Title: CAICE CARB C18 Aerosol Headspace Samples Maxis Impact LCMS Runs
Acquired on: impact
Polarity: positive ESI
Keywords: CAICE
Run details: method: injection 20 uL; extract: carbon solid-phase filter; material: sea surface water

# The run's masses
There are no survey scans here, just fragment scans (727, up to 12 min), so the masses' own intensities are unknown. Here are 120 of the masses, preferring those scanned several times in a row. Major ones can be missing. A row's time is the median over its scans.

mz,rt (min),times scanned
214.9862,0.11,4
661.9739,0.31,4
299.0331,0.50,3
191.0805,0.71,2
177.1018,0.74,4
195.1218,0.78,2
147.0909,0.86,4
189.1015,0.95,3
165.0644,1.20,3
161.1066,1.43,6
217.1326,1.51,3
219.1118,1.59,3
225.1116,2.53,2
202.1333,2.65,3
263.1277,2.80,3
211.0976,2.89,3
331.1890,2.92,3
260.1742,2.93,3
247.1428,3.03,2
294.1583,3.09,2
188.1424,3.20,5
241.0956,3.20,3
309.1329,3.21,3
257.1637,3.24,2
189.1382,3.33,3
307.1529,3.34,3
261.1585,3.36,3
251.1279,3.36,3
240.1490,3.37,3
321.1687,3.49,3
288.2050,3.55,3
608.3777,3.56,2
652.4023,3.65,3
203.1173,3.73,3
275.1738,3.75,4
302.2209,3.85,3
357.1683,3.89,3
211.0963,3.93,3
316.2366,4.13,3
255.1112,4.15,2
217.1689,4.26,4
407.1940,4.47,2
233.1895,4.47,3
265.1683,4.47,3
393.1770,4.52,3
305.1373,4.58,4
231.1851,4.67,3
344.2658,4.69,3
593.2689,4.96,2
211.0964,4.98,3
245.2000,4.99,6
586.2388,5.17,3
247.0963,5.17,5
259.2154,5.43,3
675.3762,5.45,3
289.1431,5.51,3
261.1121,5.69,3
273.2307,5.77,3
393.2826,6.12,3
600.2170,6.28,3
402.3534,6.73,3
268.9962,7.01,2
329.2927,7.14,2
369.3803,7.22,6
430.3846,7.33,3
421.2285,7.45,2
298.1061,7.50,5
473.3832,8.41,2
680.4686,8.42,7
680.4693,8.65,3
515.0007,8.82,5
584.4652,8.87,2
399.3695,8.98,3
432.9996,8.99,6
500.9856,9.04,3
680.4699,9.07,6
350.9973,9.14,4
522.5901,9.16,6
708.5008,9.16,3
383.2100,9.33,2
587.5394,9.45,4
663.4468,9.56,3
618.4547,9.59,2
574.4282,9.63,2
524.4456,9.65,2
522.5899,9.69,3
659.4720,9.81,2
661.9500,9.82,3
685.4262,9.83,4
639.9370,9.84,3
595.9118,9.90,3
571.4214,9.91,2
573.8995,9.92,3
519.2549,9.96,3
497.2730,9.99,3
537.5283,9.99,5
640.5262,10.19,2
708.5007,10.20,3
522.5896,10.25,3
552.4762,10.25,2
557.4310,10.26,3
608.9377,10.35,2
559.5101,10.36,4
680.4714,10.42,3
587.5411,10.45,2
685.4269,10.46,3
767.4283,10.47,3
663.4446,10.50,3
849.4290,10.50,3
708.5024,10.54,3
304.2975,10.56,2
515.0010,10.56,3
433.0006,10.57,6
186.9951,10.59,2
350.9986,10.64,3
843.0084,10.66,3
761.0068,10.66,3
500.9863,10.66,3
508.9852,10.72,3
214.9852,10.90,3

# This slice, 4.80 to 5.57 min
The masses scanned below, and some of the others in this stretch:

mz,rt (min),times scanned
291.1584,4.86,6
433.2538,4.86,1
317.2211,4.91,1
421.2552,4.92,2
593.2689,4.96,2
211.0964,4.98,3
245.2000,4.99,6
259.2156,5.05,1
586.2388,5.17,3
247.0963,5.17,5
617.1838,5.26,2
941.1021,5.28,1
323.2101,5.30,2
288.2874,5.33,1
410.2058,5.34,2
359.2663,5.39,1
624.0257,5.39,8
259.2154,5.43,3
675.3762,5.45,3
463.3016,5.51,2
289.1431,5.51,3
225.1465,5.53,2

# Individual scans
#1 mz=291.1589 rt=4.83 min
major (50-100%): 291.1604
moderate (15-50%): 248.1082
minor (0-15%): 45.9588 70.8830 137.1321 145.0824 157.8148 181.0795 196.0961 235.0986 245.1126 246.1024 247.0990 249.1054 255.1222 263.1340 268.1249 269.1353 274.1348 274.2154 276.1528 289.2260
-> Losses from the precursor: NH3 to 274.1348, C2H7N to 246.1024, C4H8 to 235.0986. Tentative formulas, best first: C18H19N4+ 0.79; C17H24ClN2+ 0.14. The first would be C18H18N4 as [M+H]+. If C18H19N4+: peaks explained: 274.1348 C18H16N3+, 247.0990 C15H11N4+, 246.1024 C16H12N3+, 235.0986 C14H11N4+.

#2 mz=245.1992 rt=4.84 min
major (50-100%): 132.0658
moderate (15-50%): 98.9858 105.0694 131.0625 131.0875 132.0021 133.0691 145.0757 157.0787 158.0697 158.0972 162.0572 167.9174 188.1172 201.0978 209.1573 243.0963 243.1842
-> Tentative composition C16H25N2+. This scan alone may not settle the call.

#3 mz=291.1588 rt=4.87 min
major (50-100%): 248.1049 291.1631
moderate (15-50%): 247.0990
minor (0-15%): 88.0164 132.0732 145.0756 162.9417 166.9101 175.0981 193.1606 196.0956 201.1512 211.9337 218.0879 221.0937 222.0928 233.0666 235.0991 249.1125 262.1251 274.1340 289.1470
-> Tentative composition C18H19N4+.
Peaks: 145.0756 = C9H9N2+ | 175.0981 = C9H11N4+ | 235.0991 = C14H11N4+ (loss of C4H8) | 247.0990 = C15H11N4+ (loss of C3H8) | 249.1125 = C15H13N4+ (loss of C3H6) | 274.1340 = C18H16N3+ (loss of NH3) | 291.1631 = C18H19N4+ (precursor)

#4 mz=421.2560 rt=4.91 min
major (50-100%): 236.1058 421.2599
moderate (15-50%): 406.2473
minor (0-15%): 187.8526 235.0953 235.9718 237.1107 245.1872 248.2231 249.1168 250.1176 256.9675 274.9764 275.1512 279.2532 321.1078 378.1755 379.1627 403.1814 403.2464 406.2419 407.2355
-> Losses from the precursor: H2O to 403.2464.

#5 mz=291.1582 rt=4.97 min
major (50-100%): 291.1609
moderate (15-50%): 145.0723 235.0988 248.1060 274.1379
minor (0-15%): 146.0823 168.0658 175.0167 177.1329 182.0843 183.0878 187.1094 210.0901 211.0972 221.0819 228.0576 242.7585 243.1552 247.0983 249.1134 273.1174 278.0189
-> Possibly a dimer of the ion at 146.0823. Losses from the precursor: C3H6 to 249.1134, CH4S to 243.1552, C4H8 to 235.0988.

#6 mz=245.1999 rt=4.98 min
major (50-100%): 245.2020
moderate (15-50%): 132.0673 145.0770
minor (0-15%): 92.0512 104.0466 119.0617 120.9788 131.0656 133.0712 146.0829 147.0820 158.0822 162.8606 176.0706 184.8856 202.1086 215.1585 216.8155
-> C16H25N2+; most likely C16H24N2 as [M+H]+. No structure assigned.

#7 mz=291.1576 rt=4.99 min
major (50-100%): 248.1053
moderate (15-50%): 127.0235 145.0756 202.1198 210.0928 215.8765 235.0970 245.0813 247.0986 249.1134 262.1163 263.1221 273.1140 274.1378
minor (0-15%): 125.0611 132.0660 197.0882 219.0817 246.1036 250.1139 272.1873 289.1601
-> Losses from the precursor: C3H6 to 249.1134, C4H8 to 235.0970.

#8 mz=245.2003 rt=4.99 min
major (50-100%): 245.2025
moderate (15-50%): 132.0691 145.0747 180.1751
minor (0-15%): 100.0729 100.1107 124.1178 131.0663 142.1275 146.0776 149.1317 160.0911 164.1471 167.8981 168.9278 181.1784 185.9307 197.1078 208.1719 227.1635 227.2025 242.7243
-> Tentative composition C16H25N2+. This scan alone may not settle the call.

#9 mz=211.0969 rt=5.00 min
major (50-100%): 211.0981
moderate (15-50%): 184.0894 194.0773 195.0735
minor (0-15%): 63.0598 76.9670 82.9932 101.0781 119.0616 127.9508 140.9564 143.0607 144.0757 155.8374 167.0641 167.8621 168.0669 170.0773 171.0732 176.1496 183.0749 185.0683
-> Tentative composition C12H11N4+. This scan alone may not settle the call.

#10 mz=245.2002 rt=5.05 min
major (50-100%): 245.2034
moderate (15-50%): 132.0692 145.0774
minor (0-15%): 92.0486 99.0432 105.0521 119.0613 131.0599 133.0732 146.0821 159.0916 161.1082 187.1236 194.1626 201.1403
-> Tentatively 2-nonyl-1H-benzimidazole, CCCCCCCCCc1nc2ccccc2[nH]1 (C16H24N2, [M+H]+). Likely class: Benzimidazoles.
Possible structures for C16H24N2 [M+H]+ (probability): 2-nonyl-1H-benzimidazole, CCCCCCCCCc1nc2ccccc2[nH]1, p=68% | none of these, p=32%
Peaks: 119.0613 = C7H7N2+ | 131.0599 = C8H7N2+ | 145.0774 = C9H9N2+ | 159.0916 = C10H11N2+ (loss of C6H14) | 201.1403 = C13H17N2+ (loss of C3H8) | 245.2034 = C16H25N2+ (precursor)

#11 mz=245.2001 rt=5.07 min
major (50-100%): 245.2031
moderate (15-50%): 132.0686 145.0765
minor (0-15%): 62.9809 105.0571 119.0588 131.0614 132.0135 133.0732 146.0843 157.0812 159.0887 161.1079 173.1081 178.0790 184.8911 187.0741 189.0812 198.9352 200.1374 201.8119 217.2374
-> Tentatively 2-nonyl-1H-benzimidazole, CCCCCCCCCc1nc2ccccc2[nH]1 (C16H24N2, [M+H]+). Likely class: Benzimidazoles.
Possible structures for C16H24N2 [M+H]+ (probability): 2-nonyl-1H-benzimidazole, CCCCCCCCCc1nc2ccccc2[nH]1, p=67% | none of these, p=33%
Peaks: 119.0588 = C7H7N2+ | 131.0614 = C8H7N2+ | 145.0765 = C9H9N2+ | 245.2031 = C16H25N2+ (precursor)

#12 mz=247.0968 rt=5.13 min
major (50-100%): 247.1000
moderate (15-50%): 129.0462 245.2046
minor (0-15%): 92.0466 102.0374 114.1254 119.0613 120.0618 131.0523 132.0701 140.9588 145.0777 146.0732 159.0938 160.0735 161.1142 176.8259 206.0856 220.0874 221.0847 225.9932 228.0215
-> Tentative composition C15H11N4+. This scan alone may not settle the call.

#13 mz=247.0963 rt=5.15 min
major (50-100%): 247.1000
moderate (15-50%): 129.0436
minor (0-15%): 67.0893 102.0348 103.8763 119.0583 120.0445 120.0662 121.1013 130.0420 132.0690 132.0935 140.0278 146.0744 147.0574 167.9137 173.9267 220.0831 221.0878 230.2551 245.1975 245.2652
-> Tentative composition C15H11N4+. This scan alone may not settle the call.

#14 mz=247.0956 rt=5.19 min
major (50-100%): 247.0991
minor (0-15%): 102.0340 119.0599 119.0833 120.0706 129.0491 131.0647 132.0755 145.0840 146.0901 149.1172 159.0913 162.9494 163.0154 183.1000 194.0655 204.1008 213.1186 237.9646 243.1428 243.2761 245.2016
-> Tentative composition C15H11N4+. This scan alone may not settle the call.

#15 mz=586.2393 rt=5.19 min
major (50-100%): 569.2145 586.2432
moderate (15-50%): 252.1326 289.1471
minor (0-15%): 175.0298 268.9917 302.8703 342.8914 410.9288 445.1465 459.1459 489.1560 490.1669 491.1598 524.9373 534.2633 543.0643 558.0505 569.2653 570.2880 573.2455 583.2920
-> Losses from the precursor: NH3 to 569.2145. Tentative formulas, best first: C29H36N3O10+ 0.21; C31H40NO8S+ 0.13.

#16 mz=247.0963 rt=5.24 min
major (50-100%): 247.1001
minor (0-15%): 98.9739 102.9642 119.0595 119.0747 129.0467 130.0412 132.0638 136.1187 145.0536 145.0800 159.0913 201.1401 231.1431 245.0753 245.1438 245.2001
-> Tentative composition C15H11N4+. This scan alone may not settle the call.

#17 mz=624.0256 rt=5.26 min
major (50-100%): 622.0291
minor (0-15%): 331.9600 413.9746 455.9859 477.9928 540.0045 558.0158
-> Reads as inorganic or metal-containing ion. This scan alone may not settle the call.

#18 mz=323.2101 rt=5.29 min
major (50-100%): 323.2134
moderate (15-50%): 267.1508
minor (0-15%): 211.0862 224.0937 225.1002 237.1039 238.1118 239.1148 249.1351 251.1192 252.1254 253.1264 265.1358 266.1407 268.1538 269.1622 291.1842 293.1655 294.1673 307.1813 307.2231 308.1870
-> C21H27N2O+; most likely C21H26N2O as [M+H]+. No structure assigned.
Possible structures for C21H26N2O [M+H]+ (probability): 4-(1H-benzimidazol-2-yl)-2,6-ditert-butylphenol, CC(C)(C)c1cc(-c2nc3ccccc3[nH]2)cc(C(C)(C)C)c1O, p=48% | 2-(1H-benzimidazol-2-yl)-4,6-ditert-butylphenol, CC(C)(C)c1cc(-c2nc3ccccc3[nH]2)c(O)c(C(C)(C)C)c1, p=4% | none of these, p=48%
Peaks: 211.0862 = C13H11N2O+ | 225.1002 = C14H13N2O+ (loss of C7H14) | 237.1039 = C15H13N2O+ (loss of C6H14) | 251.1192 = C16H15N2O+ (loss of C5H12) | 265.1358 = C17H17N2O+ (loss of C4H10) | 267.1508 = C17H19N2O+ (loss of C4H8) | 291.1842 = C20H23N2+ (loss of CH4O) | 293.1655 = C19H21N2O+ (loss of C2H6) | 307.1813 = C20H23N2O+ (loss of CH4) | 323.2134 = C21H27N2O+ (precursor)

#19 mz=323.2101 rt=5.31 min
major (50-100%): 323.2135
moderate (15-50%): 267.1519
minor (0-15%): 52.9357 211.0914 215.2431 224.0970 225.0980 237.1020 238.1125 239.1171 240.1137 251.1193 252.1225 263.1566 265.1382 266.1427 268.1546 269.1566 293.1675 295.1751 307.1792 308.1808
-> C21H27N2O+; most likely C21H26N2O as [M+H]+. No structure assigned.
Possible structures for C21H26N2O [M+H]+ (probability): 4-(1H-benzimidazol-2-yl)-2,6-ditert-butylphenol, CC(C)(C)c1cc(-c2nc3ccccc3[nH]2)cc(C(C)(C)C)c1O, p=48% | 2-(1H-benzimidazol-2-yl)-4,6-ditert-butylphenol, CC(C)(C)c1cc(-c2nc3ccccc3[nH]2)c(O)c(C(C)(C)C)c1, p=4% | none of these, p=48%
Peaks: 237.1020 = C15H13N2O+ (loss of C6H14) | 251.1193 = C16H15N2O+ (loss of C5H12) | 263.1566 = C18H19N2+ (loss of C3H8O) | 267.1519 = C17H19N2O+ (loss of C4H8) | 293.1675 = C19H21N2O+ (loss of C2H6) | 307.1792 = C20H23N2O+ (loss of CH4) | 323.2135 = C21H27N2O+ (precursor)

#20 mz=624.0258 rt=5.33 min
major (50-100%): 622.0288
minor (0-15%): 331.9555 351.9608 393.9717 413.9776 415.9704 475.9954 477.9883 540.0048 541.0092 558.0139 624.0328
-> Reads as inorganic or metal-containing ion. This scan alone may not settle the call.

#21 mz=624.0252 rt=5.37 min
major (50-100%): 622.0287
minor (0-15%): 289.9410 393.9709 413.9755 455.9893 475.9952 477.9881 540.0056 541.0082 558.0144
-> Reads as inorganic or metal-containing ion. This scan alone may not settle the call.

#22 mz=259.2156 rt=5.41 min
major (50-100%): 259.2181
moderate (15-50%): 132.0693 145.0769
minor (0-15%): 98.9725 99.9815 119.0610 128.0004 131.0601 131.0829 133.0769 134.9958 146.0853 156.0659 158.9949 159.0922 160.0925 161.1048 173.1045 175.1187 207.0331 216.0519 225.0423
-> Tentative composition C17H27N2+.
Possible structures for C17H26N2 [M+H]+ (probability): 2-decyl-1H-benzimidazole, CCCCCCCCCCc1nc2ccccc2[nH]1, p=18% | none of these, p=82%
Peaks: 119.0610 = C7H7N2+ | 131.0601 = C8H7N2+ | 133.0769 = C8H9N2+ | 145.0769 = C9H9N2+ | 159.0922 = C10H11N2+ | 259.2181 = C17H27N2+ (precursor)

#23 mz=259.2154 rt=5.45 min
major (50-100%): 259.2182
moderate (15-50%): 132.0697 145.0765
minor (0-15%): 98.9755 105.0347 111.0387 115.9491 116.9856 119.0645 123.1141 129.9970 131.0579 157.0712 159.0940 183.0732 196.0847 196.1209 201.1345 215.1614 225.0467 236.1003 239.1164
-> Tentative composition C17H27N2+. This scan alone may not settle the call.

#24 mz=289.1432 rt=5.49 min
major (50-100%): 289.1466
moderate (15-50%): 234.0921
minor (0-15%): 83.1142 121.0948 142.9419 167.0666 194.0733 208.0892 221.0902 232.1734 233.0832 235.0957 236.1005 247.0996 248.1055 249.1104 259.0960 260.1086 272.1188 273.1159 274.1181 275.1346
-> C18H17N4+; most likely C18H16N4 as [M+H]+. No structure assigned.
Peaks: 233.0832 = C14H9N4+ (loss of C4H8) | 247.0996 = C15H11N4+ (loss of C3H6) | 259.0960 = C16H11N4+ (loss of C2H6) | 272.1188 = C18H14N3+ (loss of NH3) | 273.1159 = C17H13N4+ (loss of CH4) | 289.1466 = C18H17N4+ (precursor)

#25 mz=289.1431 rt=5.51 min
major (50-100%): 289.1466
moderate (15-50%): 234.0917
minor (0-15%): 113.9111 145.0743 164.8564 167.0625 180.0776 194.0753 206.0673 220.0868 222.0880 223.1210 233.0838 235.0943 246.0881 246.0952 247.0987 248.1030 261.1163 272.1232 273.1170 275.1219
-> C18H17N4+; most likely C18H16N4 as [M+H]+. No structure assigned.
Peaks: 145.0743 = C9H9N2+ | 220.0868 = C14H10N3+ (loss of C4H7N) | 223.1210 = C15H15N2+ (loss of C3H2N2) | 233.0838 = C14H9N4+ (loss of C4H8) | 247.0987 = C15H11N4+ (loss of C3H6) | 261.1163 = C16H13N4+ (loss of C2H4) | 289.1466 = C18H17N4+ (precursor)

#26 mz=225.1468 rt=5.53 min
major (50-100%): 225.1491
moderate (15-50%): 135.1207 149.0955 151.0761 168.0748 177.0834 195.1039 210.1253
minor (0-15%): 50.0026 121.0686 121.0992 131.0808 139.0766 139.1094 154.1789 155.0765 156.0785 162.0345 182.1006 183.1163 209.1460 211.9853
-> Tentative composition C13H21O3+. This scan alone may not settle the call. Some main peaks are unassigned, so the spectrum may be mixed.

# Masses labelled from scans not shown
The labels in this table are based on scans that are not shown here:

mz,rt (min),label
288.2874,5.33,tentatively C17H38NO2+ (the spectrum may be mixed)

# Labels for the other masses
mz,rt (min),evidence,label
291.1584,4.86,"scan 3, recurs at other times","tentatively C18H19N4+ (perhaps background, or a peak's tail)"
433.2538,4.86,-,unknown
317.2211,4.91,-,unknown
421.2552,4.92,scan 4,unknown
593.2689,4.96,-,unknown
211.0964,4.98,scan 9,tentatively C12H11N4+
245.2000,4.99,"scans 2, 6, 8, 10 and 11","tentatively 2-nonyl-1H-benzimidazole, C16H24N2 [M+H]+"
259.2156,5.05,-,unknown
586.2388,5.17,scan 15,unknown
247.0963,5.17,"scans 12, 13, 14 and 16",tentatively C15H11N4+
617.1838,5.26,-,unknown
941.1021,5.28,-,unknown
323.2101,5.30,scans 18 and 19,probably C21H26N2O [M+H]+
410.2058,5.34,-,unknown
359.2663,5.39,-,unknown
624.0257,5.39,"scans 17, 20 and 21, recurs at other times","probably an inorganic or metal-containing ion (perhaps background, or a peak's tail)"
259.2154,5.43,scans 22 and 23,tentatively C17H27N2+
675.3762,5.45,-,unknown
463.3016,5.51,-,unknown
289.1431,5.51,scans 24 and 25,probably C18H16N4 [M+H]+
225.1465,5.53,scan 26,tentatively C13H21O3+ (the spectrum may be mixed)